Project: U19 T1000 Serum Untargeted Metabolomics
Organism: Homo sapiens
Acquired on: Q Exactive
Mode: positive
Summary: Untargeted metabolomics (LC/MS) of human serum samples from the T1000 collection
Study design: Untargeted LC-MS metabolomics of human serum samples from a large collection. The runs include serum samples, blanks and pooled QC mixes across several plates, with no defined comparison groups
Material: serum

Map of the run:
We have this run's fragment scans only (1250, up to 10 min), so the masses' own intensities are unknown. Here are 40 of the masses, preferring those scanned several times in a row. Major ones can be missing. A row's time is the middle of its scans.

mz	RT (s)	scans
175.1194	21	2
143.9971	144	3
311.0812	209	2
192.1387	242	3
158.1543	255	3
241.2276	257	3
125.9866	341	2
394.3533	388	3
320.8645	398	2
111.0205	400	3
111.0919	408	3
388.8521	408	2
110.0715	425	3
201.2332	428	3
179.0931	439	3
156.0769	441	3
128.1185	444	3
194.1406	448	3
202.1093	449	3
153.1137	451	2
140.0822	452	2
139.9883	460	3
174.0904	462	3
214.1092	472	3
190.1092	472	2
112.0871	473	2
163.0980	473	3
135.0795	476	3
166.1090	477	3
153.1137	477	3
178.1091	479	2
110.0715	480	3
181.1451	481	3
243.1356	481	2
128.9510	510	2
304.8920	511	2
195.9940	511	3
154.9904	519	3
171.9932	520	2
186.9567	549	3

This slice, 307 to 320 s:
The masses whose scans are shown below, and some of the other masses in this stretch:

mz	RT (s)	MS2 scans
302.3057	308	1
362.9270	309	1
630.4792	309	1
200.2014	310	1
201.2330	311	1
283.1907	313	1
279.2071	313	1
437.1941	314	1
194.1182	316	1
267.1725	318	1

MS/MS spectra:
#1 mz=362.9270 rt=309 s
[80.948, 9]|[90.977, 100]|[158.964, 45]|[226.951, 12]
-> Reads as salt cluster ion.

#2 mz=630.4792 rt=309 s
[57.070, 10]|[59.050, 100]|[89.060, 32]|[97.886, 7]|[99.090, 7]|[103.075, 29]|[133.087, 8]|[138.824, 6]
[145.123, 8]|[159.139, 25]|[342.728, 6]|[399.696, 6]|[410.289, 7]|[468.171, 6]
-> Likely formula C31H64O11 ([M+NH4]+, ion C31H68NO11+).
Peaks: 57.070 = C4H9+; 59.050 = C3H7O+; 89.060 = C4H9O2+; 103.075 = C5H11O2+; 133.087 = C6H13O3+; 145.123 = C8H17O2+; 159.139 = C9H19O2+

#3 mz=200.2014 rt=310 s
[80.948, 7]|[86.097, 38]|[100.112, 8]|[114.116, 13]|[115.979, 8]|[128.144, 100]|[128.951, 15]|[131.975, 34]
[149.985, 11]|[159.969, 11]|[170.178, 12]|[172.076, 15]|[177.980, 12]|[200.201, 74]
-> Best ion formula, uncertain: C12H26NO+.
Peaks: 86.097 = C5H12N+; 100.112 = C6H14N+; 128.144 = C8H18N+; 200.201 = C12H26NO+ precursor

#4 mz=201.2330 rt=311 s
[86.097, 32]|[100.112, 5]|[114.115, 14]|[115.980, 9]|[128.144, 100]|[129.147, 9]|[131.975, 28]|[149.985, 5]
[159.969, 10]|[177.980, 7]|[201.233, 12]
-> Likely formula C12H28N2 ([M+H]+, ion C12H29N2+). Class: Organonitrogen compounds.
Peaks: 86.097 = C5H12N+; 100.112 = C6H14N+; 128.144 = C8H18N+; 201.233 = C12H29N2+ precursor
Candidates for C12H28N2 [M+H]+, with the chance of each: N,N,N',N'-tetraethylbutane-1,4-diamine, CCN(CC)CCCCN(CC)CC 13%; not listed 87%

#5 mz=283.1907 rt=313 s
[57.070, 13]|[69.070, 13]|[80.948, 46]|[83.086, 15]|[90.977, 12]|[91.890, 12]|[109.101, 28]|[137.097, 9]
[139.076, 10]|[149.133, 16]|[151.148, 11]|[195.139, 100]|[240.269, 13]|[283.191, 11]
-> Likely formula C16H26O4 ([M+H]+, ion C16H27O4+).
Peaks: 57.070 = C4H9+; 69.070 = C5H9+; 83.086 = C6H11+; 109.101 = C8H13+; 137.097 = C9H13O+; 139.076 = C8H11O2+; 149.133 = C11H17+; 151.148 = C11H19+; 195.139 = C12H19O2+; 283.191 = C16H27O4+ precursor

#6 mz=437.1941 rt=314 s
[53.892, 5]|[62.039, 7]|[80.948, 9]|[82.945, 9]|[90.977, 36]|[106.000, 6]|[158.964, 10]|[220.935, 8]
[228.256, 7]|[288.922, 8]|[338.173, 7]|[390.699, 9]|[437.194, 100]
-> Best ion formula, uncertain: C24H30NaO6+. A better scan would help confirm this.

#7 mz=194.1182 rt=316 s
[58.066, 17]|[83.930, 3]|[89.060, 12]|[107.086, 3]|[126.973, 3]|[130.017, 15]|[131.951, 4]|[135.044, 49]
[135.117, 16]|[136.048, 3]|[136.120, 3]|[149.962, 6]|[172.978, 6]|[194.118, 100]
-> Composition C11H16NO2+; not identified further. A better scan would help confirm this.
Peaks: 58.066 = C3H8N+; 107.086 = C8H11+; 135.044 = C8H7O2+; 135.117 = C10H15+; 194.118 = C11H16NO2+ precursor
Candidates, with the chance of each: (3-carboxyphenyl)methyl-trimethylazanium, C[N+](C)(C)Cc1cccc(C(=O)O)c1 as [M]+ 18%; (4-carboxyphenyl)methyl-trimethylazanium, C[N+](C)(C)Cc1ccc(C(=O)O)cc1 as [M]+ 14%; 1,3-Benzodioxolylbutanamine, CCC(N)Cc1ccc2c(c1)OCO2 as [M+H]+ 9%; not listed 59%

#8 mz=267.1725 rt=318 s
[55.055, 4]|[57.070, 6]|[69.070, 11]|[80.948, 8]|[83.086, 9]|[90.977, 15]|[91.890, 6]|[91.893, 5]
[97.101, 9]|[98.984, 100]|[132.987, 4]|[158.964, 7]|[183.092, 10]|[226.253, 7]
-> [M+H]+ of C12H27O4P; best candidate, uncertain: Tributyl phosphate, CCCCOP(=O)(OCCCC)OCCCC.
Peaks: 55.055 = C4H7+; 57.070 = C4H9+; 69.070 = C5H9+; 83.086 = C6H11+; 97.101 = C7H13+; 98.984 = H4O4P+
Candidates for C12H27O4P [M+H]+, with the chance of each: Tributyl phosphate, CCCCOP(=O)(OCCCC)OCCCC 60%; Triisobutyl phosphate, CC(C)COP(=O)(OCC(C)C)OCC(C)C 6%; not listed 34%

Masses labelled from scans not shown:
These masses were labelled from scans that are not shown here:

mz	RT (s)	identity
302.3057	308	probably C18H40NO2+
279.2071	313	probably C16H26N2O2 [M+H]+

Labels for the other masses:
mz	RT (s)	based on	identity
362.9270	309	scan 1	probably a salt cluster ion
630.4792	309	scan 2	probably C31H64O11 [M+NH4]+
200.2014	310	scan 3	tentatively C12H26NO+
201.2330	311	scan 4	probably C12H28N2 [M+H]+
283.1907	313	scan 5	probably C16H26O4 [M+H]+
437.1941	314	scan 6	tentatively C24H30NaO6+
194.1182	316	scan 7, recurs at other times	probably C11H16NO2+ (perhaps background, or a peak's tail)
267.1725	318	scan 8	tentatively Tributyl phosphate, C12H27O4P [M+H]+, usually a lab contaminant